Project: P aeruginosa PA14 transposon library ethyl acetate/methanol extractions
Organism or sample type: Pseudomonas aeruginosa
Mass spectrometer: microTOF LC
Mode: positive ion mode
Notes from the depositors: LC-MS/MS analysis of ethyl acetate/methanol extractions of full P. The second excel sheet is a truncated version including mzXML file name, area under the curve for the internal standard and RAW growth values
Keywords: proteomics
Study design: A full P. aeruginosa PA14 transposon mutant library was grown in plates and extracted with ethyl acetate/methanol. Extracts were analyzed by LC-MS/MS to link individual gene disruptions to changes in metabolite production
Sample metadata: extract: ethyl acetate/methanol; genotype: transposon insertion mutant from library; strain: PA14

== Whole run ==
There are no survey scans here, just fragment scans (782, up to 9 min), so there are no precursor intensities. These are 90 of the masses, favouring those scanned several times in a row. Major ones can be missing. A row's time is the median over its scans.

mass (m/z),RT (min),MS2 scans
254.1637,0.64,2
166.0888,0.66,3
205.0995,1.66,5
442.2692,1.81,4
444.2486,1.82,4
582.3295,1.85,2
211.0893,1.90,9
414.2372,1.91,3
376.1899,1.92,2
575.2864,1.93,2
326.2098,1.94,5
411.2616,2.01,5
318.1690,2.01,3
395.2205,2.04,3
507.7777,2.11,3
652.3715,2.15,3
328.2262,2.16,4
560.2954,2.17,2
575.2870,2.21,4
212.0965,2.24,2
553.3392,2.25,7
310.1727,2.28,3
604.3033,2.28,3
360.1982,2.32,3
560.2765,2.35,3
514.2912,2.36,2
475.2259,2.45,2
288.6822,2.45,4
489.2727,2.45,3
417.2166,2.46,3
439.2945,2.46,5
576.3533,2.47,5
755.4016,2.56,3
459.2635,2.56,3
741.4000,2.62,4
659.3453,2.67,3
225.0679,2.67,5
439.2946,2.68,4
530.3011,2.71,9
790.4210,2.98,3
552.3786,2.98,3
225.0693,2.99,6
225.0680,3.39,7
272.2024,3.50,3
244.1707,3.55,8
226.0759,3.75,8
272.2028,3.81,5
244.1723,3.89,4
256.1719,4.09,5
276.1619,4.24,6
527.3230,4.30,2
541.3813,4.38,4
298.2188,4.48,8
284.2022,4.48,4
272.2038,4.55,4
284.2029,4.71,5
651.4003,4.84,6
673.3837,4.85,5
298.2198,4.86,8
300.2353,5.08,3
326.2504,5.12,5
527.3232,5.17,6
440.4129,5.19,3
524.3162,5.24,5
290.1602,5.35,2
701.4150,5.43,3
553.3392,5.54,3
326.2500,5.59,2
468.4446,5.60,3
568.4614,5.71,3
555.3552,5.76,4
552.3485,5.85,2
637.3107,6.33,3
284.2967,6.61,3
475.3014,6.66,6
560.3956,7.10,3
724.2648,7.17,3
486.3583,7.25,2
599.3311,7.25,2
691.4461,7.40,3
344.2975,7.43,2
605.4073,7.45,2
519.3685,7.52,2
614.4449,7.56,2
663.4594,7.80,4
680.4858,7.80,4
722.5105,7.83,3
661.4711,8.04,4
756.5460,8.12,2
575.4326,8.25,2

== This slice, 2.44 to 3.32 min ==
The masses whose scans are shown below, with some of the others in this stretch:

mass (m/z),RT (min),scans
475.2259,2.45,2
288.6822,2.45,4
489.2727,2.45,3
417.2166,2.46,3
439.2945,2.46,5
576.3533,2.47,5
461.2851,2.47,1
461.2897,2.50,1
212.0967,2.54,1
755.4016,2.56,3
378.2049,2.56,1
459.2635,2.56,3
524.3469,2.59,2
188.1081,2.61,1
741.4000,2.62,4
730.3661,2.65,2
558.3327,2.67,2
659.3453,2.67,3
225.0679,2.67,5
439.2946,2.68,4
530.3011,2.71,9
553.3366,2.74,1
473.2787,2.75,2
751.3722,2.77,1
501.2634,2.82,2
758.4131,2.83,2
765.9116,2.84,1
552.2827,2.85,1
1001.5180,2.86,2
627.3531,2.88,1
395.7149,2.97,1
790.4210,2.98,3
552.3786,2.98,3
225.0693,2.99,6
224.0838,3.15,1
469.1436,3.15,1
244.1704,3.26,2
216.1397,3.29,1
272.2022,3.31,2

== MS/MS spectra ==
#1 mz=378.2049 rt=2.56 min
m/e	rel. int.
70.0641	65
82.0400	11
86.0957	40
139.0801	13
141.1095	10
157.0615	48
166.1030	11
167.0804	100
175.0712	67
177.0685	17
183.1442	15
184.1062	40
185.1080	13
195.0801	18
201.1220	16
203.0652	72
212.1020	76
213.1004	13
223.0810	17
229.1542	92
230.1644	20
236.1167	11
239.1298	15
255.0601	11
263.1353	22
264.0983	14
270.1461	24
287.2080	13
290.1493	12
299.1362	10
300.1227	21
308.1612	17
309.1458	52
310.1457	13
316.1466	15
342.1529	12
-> Ion formula probably C16H32N3O5S+. This ion alone may not settle the call. (p = 0.52).
Assigned peaks:
- m/z 309.1458 C12H25N2O5S+ (loss of C4H7N)
- m/z 308.1612 C12H26N3O4S+ (loss of C4H6O)
- m/z 264.0983 C9H18N3O4S+
- m/z 230.1644 C14H20N3+
- m/z 229.1542 C11H21N2O3+
- m/z 213.1004 C13H13N2O+
- m/z 212.1020 C9H14N3O3+
- m/z 201.1220 C9H17N2O3+
- m/z 184.1062 C8H14N3O2+
- m/z 175.0712 C6H11N2O4+
- m/z 167.0804 C8H11N2O2+
- m/z 157.0615 C6H9N2O3+
- m/z 86.0957 C5H12N+
- m/z 82.0400 C3H4N3+
- m/z 70.0641 C4H8N+

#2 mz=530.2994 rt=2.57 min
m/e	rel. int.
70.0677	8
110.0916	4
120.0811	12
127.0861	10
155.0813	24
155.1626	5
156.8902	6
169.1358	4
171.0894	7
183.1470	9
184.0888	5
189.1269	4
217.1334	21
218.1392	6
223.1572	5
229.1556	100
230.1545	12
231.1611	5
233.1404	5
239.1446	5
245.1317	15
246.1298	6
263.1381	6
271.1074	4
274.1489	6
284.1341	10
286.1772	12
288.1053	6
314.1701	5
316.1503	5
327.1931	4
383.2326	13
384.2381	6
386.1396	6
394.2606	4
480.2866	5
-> Tentatively CCC(C)C(NC(=O)C1CCCN1C(=O)CNC(=O)C1CCCN1C(=O)C(N)Cc1ccccc1)C(=O)O or a related isomer (C27H39N5O6, [M+H]+). (p = 0.52). Likely class: Polypeptides.
Assigned peaks:
- m/z 480.2866 C23H38N5O6+ (loss of C4H2)
- m/z 316.1503 C13H22N3O6+
- m/z 314.1701 C14H24N3O5+
- m/z 284.1341 C11H18N5O4+
- m/z 274.1489 C10H20N5O4+
- m/z 271.1074 C15H15N2O3+
- m/z 263.1381 C14H19N2O3+
- m/z 246.1298 C18H16N+
- m/z 245.1317 C19H17+
- m/z 239.1446 C17H19O+
- m/z 230.1545 C15H20NO+
- m/z 229.1556 C11H21N2O3+
- m/z 217.1334 C13H17N2O+
- m/z 189.1269 C13H17O+
- m/z 155.0813 C7H11N2O2+
- m/z 127.0861 C6H11N2O+
- m/z 120.0811 C8H10N+
Structure candidates for C27H39N5O6 [M+H]+, most likely first:
- CCC(C)C(NC(=O)C1CCCN1C(=O)CNC(=O)C1CCCN1C(=O)C(N)Cc1ccccc1)C(=O)O: 0.36
- CC(C)CC(NC(=O)C1CCCN1C(=O)CNC(=O)C1CCCN1C(=O)C(N)Cc1ccccc1)C(=O)O (in silico): 0.08
- CCC(C)C(NC(=O)C1CCCN1C(=O)C(Cc1ccccc1)NC(=O)C1CCCN1C(=O)CN)C(=O)O: 0.04
- something else: 0.52

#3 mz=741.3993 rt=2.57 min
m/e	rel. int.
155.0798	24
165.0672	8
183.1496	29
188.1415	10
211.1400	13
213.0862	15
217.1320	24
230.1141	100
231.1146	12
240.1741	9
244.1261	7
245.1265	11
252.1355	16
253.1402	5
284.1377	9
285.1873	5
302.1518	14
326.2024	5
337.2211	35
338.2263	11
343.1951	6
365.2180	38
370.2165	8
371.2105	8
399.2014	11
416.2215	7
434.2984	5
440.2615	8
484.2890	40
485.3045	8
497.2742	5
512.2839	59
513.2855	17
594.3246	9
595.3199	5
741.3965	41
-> Tentatively CCC(C)C(NC(=O)C1CCCN1C(=O)CNC(=O)C1CCCN1C(=O)C(N)Cc1ccccc1)C(=O)N1CCCC1C(=O)NC(CC(N)=O)C(=O)O or a related isomer (C36H52N8O9, [M+H]+). (p = 0.63).
Assigned peaks:
- m/z 741.3965 C36H53N8O9+ precursor
- m/z 326.2024 C11H28N5O6+
- m/z 244.1261 C5H18N5O6+
- m/z 240.1741 C17H22N+
- m/z 183.1496 C10H19N2O+
- m/z 165.0672 C8H9N2O2+

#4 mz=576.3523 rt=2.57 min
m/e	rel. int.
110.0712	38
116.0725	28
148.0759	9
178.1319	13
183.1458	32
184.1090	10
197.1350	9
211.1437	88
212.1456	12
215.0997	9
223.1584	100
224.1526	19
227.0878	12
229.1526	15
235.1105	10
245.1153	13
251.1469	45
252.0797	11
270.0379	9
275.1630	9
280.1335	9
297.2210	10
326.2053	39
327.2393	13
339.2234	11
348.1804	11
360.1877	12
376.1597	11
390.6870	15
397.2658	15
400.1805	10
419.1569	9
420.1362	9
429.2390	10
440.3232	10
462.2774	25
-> Ion C28H46N7O6+, likely [M+H]+ of C28H45N7O6; structure open. (p = 0.92). Likely class: Polypeptides. A better scan would help confirm this.
Assigned peaks:
- m/z 462.2774 C22H36N7O4+
- m/z 397.2658 C21H37N2O5+
- m/z 376.1597 C17H22N5O5+
- m/z 339.2234 C13H31N4O6+
- m/z 235.1105 C17H15O+
- m/z 229.1526 C11H21N2O3+
- m/z 224.1526 C10H18N5O+
- m/z 215.0997 C4H15N4O6+
- m/z 211.1437 C11H19N2O2+
- m/z 184.1090 C8H14N3O2+
- m/z 148.0759 C9H10NO+
- m/z 116.0725 C5H10NO2+
- m/z 110.0712 C5H8N3+

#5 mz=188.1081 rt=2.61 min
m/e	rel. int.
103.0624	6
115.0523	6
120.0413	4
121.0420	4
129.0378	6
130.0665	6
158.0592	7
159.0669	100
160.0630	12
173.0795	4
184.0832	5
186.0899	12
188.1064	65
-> Ion C12H14NO+, likely [M+H]+ of C12H13NO; structure open. A better scan would help confirm this. (p = 0.73).
Assigned peaks:
- m/z 188.1064 C12H14NO+ precursor
- m/z 158.0592 C10H8NO+ (loss of C2H6)
- m/z 130.0665 C9H8N+ (loss of C3H6O)
Structure candidates for C12H13NO [M+H]+, most likely first:
- 2-propylquinolin-4-ol, CCCc1cc(=O)c2ccccc2[nH]1: 0.13
- something else: 0.87

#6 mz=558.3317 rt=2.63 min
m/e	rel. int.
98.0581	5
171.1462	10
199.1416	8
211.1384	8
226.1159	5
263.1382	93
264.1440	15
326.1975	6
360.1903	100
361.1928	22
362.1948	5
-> [M+H]+ of C29H43N5O6; probably CC(C)C(N)C(=O)NC(C(=O)N1CCCC1C(=O)N1CCCC1C(=O)NC(Cc1ccccc1)C(=O)O)C(C)C or a near isomer. (p = 0.75). Likely class: Polypeptides.
Assigned peaks:
- m/z 263.1382 C14H19N2O3+
- m/z 211.1384 C6H19N4O4+

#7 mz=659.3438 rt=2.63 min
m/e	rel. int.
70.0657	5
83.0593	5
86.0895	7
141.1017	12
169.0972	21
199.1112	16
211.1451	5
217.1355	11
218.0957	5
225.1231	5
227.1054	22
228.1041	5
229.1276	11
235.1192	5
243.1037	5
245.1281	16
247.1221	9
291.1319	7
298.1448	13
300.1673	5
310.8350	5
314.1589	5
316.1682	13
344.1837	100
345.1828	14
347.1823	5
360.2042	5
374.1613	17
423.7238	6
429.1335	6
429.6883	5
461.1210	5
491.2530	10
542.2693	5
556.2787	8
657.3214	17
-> Ion C32H47N6O9+, likely [M+H]+ of C32H46N6O9; structure open. (p = 0.91). Likely class: Carboxylic acids and derivatives. A better scan would help confirm this.
Assigned peaks:
- m/z 556.2787 C28H38N5O7+
- m/z 374.1613 C20H24NO6+
- m/z 298.1448 C18H20NO3+
- m/z 247.1221 C17H15N2+
- m/z 245.1281 C14H17N2O2+
- m/z 228.1041 C14H14NO2+
- m/z 225.1231 C11H17N2O3+
- m/z 218.0957 C16H12N+
- m/z 217.1355 C13H17N2O+
- m/z 211.1451 C11H19N2O2+
- m/z 199.1112 C14H15O+
- m/z 169.0972 C8H13N2O2+
- m/z 141.1017 C7H13N2O+
- m/z 83.0593 C4H7N2+
- m/z 70.0657 C4H8N+
Structure candidates for C32H46N6O9 [M+H]+, most likely first:
- CC(N)C(=O)N1CCCC1C(=O)NC(Cc1ccccc1)C(=O)N1CCCC1C(=O)NC(CCC(=O)O)C(=O)NC(C(=O)O)C(C)C (in silico): 0.20
- something else: 0.80

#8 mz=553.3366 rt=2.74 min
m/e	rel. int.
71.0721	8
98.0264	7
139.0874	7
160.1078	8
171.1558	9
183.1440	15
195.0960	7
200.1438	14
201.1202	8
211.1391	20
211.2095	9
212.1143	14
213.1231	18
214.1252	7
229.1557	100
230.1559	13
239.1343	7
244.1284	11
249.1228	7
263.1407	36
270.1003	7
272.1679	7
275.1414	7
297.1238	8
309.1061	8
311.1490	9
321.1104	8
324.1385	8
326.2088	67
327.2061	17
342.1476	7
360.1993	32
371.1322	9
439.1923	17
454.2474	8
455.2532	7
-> Tentatively CCC(C)C(NC(=O)C(N)CC(N)=O)C(=O)N1CCCC1C(=O)N1CCCC1C(=O)NC(CC(C)C)C(=O)O or a related isomer (C26H44N6O7, [M+H]+). (p = 0.52). Likely class: Polypeptides. A better scan would help confirm this.
Assigned peaks:
- m/z 455.2532 C21H35N4O7+ (loss of C5H10N2)
- m/z 454.2474 C24H32N5O4+
- m/z 439.1923 C18H27N6O7+
- m/z 371.1322 C13H19N6O7+
- m/z 321.1104 C15H17N2O6+
- m/z 309.1061 C14H17N2O6+
- m/z 249.1228 C13H17N2O3+
- m/z 244.1284 C10H18N3O4+
- m/z 239.1343 C7H19N4O5+
- m/z 230.1559 C15H20NO+
- m/z 229.1557 C11H21N2O3+
- m/z 213.1231 C10H17N2O3+
- m/z 211.1391 C6H19N4O4+
- m/z 200.1438 C14H18N+
- m/z 160.1078 C6H14N3O2+
- m/z 139.0874 C7H11N2O+

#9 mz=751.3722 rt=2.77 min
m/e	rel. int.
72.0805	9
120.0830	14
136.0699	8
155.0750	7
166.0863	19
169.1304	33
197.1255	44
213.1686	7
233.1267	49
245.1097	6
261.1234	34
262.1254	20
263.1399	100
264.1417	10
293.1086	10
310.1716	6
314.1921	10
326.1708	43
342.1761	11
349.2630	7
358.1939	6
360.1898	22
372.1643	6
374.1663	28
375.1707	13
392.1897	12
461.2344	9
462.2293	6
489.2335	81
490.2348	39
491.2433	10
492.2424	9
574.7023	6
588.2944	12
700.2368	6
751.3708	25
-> Tentatively CC(C)C(NC(=O)C1CCCN1C(=O)C(N)Cc1ccc(O)cc1)C(=O)NC(CCC(=O)O)C(=O)N1CCCC1C(=O)NC(Cc1ccccc1)C(=O)O or a related isomer (C38H50N6O10, [M+H]+). A better scan would help confirm this. (p = 0.50).
Assigned peaks:
- m/z 751.3708 C38H51N6O10+ precursor
- m/z 310.1716 C10H24N5O6+
- m/z 261.1234 C14H17N2O3+
- m/z 213.1686 C10H21N4O+
- m/z 197.1255 C5H17N4O4+
- m/z 166.0863 C9H12NO2+
- m/z 72.0805 C4H10N+

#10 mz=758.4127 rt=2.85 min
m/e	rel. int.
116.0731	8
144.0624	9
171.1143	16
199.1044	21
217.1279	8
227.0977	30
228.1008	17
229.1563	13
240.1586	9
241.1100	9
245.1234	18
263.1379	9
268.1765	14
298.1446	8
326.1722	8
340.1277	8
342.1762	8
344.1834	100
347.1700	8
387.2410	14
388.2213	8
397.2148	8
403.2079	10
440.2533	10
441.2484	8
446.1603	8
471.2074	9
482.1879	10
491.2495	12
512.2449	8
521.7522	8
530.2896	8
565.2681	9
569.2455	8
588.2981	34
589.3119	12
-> Ion C37H56N7O10+, likely [M+H]+ of C37H55N7O10; structure open. (p = 0.82). Likely class: Carboxylic acids and derivatives. A better scan would help confirm this.
Assigned peaks:
- m/z 569.2455 C30H37N2O9+
- m/z 245.1234 C9H17N4O4+
- m/z 241.1100 C13H13N4O+
- m/z 227.0977 C5H15N4O6+
- m/z 199.1044 C4H15N4O5+
- m/z 171.1143 C8H15N2O2+
Structure candidates for C37H55N7O10 [M+H]+, most likely first:
- CC(NC(=O)C(N)C(C)C)C(=O)N1CCCC1C(=O)NC(Cc1ccccc1)C(=O)N1CCCC1C(=O)NC(CCC(=O)O)C(=O)NC(C(=O)O)C(C)C (in silico): 0.18
- something else: 0.82

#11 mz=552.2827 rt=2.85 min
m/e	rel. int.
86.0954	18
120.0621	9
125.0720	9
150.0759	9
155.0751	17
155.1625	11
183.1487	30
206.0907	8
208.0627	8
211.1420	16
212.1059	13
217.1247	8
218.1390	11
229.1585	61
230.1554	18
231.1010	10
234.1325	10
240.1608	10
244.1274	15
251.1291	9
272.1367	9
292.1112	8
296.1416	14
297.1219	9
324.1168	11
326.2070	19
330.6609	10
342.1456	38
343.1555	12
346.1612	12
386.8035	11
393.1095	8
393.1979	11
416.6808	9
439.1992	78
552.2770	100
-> Ion C27H39N5NaO6+, likely [M+Na]+ of C27H39N5O6; structure open. A better scan would help confirm this. (p = 0.80).
Assigned peaks:
- m/z 552.2770 C27H39N5NaO6+ precursor
- m/z 393.1095 C19H18N2NaO6+
- m/z 240.1608 C13H22NO3+
- m/z 230.1554 C15H20NO+
- m/z 125.0720 C6H9N2O+
- m/z 86.0954 C5H12N+
Structure candidates for C27H39N5O6 [M+Na]+, most likely first:
- CC(C)CC(NC(=O)C1CCCN1C(=O)C(Cc1ccccc1)NC(=O)C1CCCN1C(=O)CN)C(=O)O: 0.04
- CCC(C)C(NC(=O)C1CCCN1C(=O)C(Cc1ccccc1)NC(=O)C1CCCN1C(=O)CN)C(=O)O: 0.04
- CCC(C)C(NC(=O)C1CCCN1C(=O)C(Cc1ccccc1)NC(=O)CNC(=O)C1CCCN1)C(=O)O (in silico): 0.04
- something else: 0.88

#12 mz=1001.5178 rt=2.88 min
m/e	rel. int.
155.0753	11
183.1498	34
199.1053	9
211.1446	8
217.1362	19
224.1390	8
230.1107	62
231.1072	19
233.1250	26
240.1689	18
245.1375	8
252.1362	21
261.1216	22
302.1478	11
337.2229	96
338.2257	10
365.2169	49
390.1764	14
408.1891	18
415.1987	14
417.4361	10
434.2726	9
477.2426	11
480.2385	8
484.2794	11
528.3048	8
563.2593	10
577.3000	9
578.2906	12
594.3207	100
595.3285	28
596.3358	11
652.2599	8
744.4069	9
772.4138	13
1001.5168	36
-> Ion C50H69N10O12+, likely [M+H]+ of C50H68N10O12; structure open. A better scan would help confirm this. (p = 0.92).
Assigned peaks:
- m/z 1001.5168 C50H69N10O12+ precursor
- m/z 417.4361 C21H53N8+
- m/z 211.1446 C11H19N2O2+
- m/z 183.1498 C10H19N2O+
Structure candidates for C50H68N10O12 [M+H]+, most likely first:
- CCC(C)C(NC(=O)C1CCCN1C(=O)CNC(=O)C1CCCN1C(=O)C(Cc1ccccc1)NC(=O)C1CCCN1C(=O)C(N)Cc1ccc(O)cc1)C(=O)N1CCCC1C(=O)NC(CC(N)=O)C(=O)O: 0.43
- something else: 0.57

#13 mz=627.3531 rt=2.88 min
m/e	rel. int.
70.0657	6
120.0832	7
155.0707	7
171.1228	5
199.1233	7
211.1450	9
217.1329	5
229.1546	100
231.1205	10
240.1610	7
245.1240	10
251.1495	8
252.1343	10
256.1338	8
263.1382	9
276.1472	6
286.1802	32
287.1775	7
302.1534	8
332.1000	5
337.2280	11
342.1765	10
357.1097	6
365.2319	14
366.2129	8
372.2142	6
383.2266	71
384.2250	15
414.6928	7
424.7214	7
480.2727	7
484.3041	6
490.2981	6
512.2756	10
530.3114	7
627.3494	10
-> Tentatively Isoleucine, L-prolyl-phenylalanyl-prolylglycyl-prolyl-, CCC(C)C(NC(=O)C1CCCN1C(=O)CNC(=O)C1CCCN1C(=O)C(Cc1ccccc1)NC(=O)C1CCCN1)C(=O)O or a related isomer (C32H46N6O7, [M+H]+). (p = 0.68).
Assigned peaks:
- m/z 627.3494 C32H47N6O7+ precursor
- m/z 512.2756 C28H38N3O6+
- m/z 366.2129 C17H28N5O4+
- m/z 357.1097 C18H17N2O6+
- m/z 342.1765 C14H24N5O5+
- m/z 337.2280 C22H29N2O+
- m/z 286.1802 C18H24NO2+
- m/z 263.1382 C14H19N2O3+
- m/z 256.1338 C16H18NO2+
- m/z 252.1343 C12H18N3O3+
- m/z 245.1240 C9H17N4O4+
- m/z 240.1610 C13H22NO3+
- m/z 229.1546 C11H21N2O3+
- m/z 217.1329 C13H17N2O+
- m/z 211.1450 C11H19N2O2+
- m/z 199.1233 C13H15N2+
- m/z 171.1228 C7H15N4O+
- m/z 155.0707 C8H11O3+
- m/z 70.0657 C4H8N+

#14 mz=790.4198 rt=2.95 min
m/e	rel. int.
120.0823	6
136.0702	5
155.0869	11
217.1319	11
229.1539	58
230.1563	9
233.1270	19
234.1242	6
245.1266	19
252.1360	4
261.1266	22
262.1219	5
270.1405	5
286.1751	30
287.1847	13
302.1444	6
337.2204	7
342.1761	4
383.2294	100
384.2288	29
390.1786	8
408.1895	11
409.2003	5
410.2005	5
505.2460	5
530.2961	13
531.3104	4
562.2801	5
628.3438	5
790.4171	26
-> [M+H]+ of C41H55N7O9; probably CCC(C)C(NC(=O)C1CCCN1C(=O)CNC(=O)C1CCCN1C(=O)C(Cc1ccccc1)NC(=O)C1CCCN1C(=O)C(N)Cc1ccc(O)cc1)C(=O)O or a near isomer. (p = 0.71).
Assigned peaks:
- m/z 790.4171 C41H56N7O9+ precursor
- m/z 270.1405 C7H20N5O6+
- m/z 262.1219 C18H16NO+
- m/z 261.1266 C19H17O+
- m/z 234.1242 C12H16N3O2+
- m/z 229.1539 C11H21N2O3+
- m/z 120.0823 C8H10N+

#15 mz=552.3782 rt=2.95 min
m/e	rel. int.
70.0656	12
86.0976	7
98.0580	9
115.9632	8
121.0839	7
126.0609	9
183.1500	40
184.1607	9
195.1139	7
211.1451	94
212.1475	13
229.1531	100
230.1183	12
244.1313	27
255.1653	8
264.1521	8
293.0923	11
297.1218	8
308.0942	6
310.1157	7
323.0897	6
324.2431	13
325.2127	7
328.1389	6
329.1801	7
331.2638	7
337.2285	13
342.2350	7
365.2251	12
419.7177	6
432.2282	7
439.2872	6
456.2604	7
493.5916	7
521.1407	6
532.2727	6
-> Ion C28H50N5O6+, likely [M+H]+ of C28H49N5O6; structure open. A better scan would help confirm this. (p = 0.84).
Assigned peaks:
- m/z 439.2872 C22H39N4O5+
- m/z 331.2638 C22H35O2+
- m/z 329.1801 C14H25N4O5+
- m/z 325.2127 C17H29N2O4+
- m/z 310.1157 C12H16N5O5+
- m/z 293.0923 C17H13N2O3+
- m/z 264.1521 C17H18N3+
- m/z 255.1653 C8H23N4O5+
- m/z 230.1183 C14H16NO2+
- m/z 229.1531 C11H21N2O3+
- m/z 211.1451 C11H19N2O2+
- m/z 195.1139 C10H15N2O2+
- m/z 183.1500 C10H19N2O+
- m/z 86.0976 C5H12N+
- m/z 70.0656 C4H8N+
Structure candidates for C28H49N5O6 [M+H]+, most likely first:
- CCC(C)C(N)C(=O)N1CCCC1C(=O)NC(C(=O)N1CCCC1C(=O)NC(C(=O)O)C(C)CC)C(C)CC (in silico): 0.13
- CC(C)CC(N)C(=O)N1CCCC1C(=O)NC(CC(C)C)C(=O)N1CCCC1C(=O)NC(CC(C)C)C(=O)O: 0.04
- something else: 0.83

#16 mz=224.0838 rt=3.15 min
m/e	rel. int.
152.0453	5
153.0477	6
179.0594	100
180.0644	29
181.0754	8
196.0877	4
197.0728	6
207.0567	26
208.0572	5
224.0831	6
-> Best structure, with high confidence: phenazine-1-carboxamide, NC(=O)c1cccc2nc3ccccc3nc12 (C13H9N3O, [M+H]+). (p = 0.94). Likely class: Diazanaphthalenes.
Assigned peaks:
- m/z 224.0831 C13H10N3O+ precursor
- m/z 207.0567 C13H7N2O+ (loss of NH3)
- m/z 197.0728 C12H9N2O+ (loss of HCN)
- m/z 196.0877 C12H10N3+ (loss of CO)
- m/z 181.0754 C12H9N2+ (loss of HNCO)
- m/z 179.0594 C12H7N2+ (loss of CH3NO)
Structure candidates for C13H9N3O [M+H]+, most likely first:
- phenazine-1-carboxamide, NC(=O)c1cccc2nc3ccccc3nc12: 0.94
- something else: 0.06

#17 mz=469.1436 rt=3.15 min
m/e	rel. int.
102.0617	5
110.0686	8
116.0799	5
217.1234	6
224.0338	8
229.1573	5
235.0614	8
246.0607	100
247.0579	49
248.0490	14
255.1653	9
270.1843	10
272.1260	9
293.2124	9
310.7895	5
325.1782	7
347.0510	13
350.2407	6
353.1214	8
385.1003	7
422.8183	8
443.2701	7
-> Elutes with scan 16, and the two masses fit one molecule, C13H9N3O, as [M+H]+ there and [2M+Na]+ here. Likely phenazine-1-carboxamide, NC(=O)c1cccc2nc3ccccc3nc12 (C13H9N3O, [2M+Na]+). (p = 0.85). Likely class: Diazanaphthalenes. This ion alone may not settle the call.
Assigned peaks:
- m/z 247.0579 C12H8N4NaO+

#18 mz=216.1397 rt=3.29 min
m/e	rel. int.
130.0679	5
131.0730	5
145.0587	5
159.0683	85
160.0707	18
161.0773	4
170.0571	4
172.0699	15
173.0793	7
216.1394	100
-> Tentatively 4-pentyl-1H-quinolin-2-one, CCCCCc1cc(=O)[nH]c2ccccc12 or a related isomer (C14H17NO, [M+H]+). (p = 0.52) Likely class: Quinolines and derivatives. A better scan would help confirm this.

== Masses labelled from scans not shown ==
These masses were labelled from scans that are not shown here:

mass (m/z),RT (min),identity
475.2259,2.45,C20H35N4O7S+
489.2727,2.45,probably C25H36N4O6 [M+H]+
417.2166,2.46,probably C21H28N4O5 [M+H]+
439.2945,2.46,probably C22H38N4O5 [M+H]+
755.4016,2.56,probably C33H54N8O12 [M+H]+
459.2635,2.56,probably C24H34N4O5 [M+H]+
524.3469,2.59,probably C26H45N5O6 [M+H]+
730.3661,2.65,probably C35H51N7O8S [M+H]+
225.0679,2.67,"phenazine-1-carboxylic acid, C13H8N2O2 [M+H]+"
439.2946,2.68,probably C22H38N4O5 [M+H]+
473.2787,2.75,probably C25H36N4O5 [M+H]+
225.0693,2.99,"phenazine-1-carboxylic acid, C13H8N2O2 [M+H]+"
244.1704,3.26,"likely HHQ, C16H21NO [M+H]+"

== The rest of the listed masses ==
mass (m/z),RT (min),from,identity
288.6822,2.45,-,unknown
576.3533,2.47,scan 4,probably C28H45N7O6 [M+H]+
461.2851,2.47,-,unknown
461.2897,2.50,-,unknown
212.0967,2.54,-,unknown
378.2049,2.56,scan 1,tentatively C16H32N3O5S+
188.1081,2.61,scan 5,probably C12H13NO [M+H]+
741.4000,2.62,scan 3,"tentatively CCC(C)C(NC(=O)C1CCCN1C(=O)CNC(=O)C1CCCN1C(=O)C(N)Cc1ccccc1)C(=O)N1CCCC1C(=O)NC(CC(N)=O)C(=O)O or an isomer, C36H52N8O9 [M+H]+"
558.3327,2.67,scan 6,"likely CC(C)C(N)C(=O)NC(C(=O)N1CCCC1C(=O)N1CCCC1C(=O)NC(Cc1ccccc1)C(=O)O)C(C)C or an isomer, C29H43N5O6 [M+H]+"
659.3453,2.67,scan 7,probably C32H46N6O9 [M+H]+
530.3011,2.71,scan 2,"tentatively CCC(C)C(NC(=O)C1CCCN1C(=O)CNC(=O)C1CCCN1C(=O)C(N)Cc1ccccc1)C(=O)O or an isomer, C27H39N5O6 [M+H]+"
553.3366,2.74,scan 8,"tentatively CCC(C)C(NC(=O)C(N)CC(N)=O)C(=O)N1CCCC1C(=O)N1CCCC1C(=O)NC(CC(C)C)C(=O)O or an isomer, C26H44N6O7 [M+H]+"
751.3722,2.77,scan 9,"tentatively CC(C)C(NC(=O)C1CCCN1C(=O)C(N)Cc1ccc(O)cc1)C(=O)NC(CCC(=O)O)C(=O)N1CCCC1C(=O)NC(Cc1ccccc1)C(=O)O or an isomer, C38H50N6O10 [M+H]+"
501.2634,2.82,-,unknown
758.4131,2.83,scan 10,probably C37H55N7O10 [M+H]+
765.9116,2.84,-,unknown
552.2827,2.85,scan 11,probably C27H39N5O6 [M+Na]+
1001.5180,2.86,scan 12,probably C50H68N10O12 [M+H]+
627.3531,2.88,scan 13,"tentatively Isoleucine, L-prolyl-phenylalanyl-prolylglycyl-prolyl- or an isomer, C32H46N6O7 [M+H]+"
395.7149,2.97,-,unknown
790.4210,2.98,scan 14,"likely CCC(C)C(NC(=O)C1CCCN1C(=O)CNC(=O)C1CCCN1C(=O)C(Cc1ccccc1)NC(=O)C1CCCN1C(=O)C(N)Cc1ccc(O)cc1)C(=O)O or an isomer, C41H55N7O9 [M+H]+"
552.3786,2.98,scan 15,probably C28H49N5O6 [M+H]+
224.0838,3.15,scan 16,"phenazine-1-carboxamide, C13H9N3O [M+H]+"
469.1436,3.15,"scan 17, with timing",probably [2M+Na]+ of the molecule that gives 224.0838 (phenazine-1-carboxamide)
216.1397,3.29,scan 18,"tentatively 4-pentyl-1H-quinolin-2-one or an isomer, C14H17NO [M+H]+"
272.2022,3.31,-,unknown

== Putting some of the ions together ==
- At 3.15 min, 2 masses probably come from one molecule, phenazine-1-carboxamide (C13H9N3O): 224.0838 [M+H]+ and 469.1436 [2M+Na]+.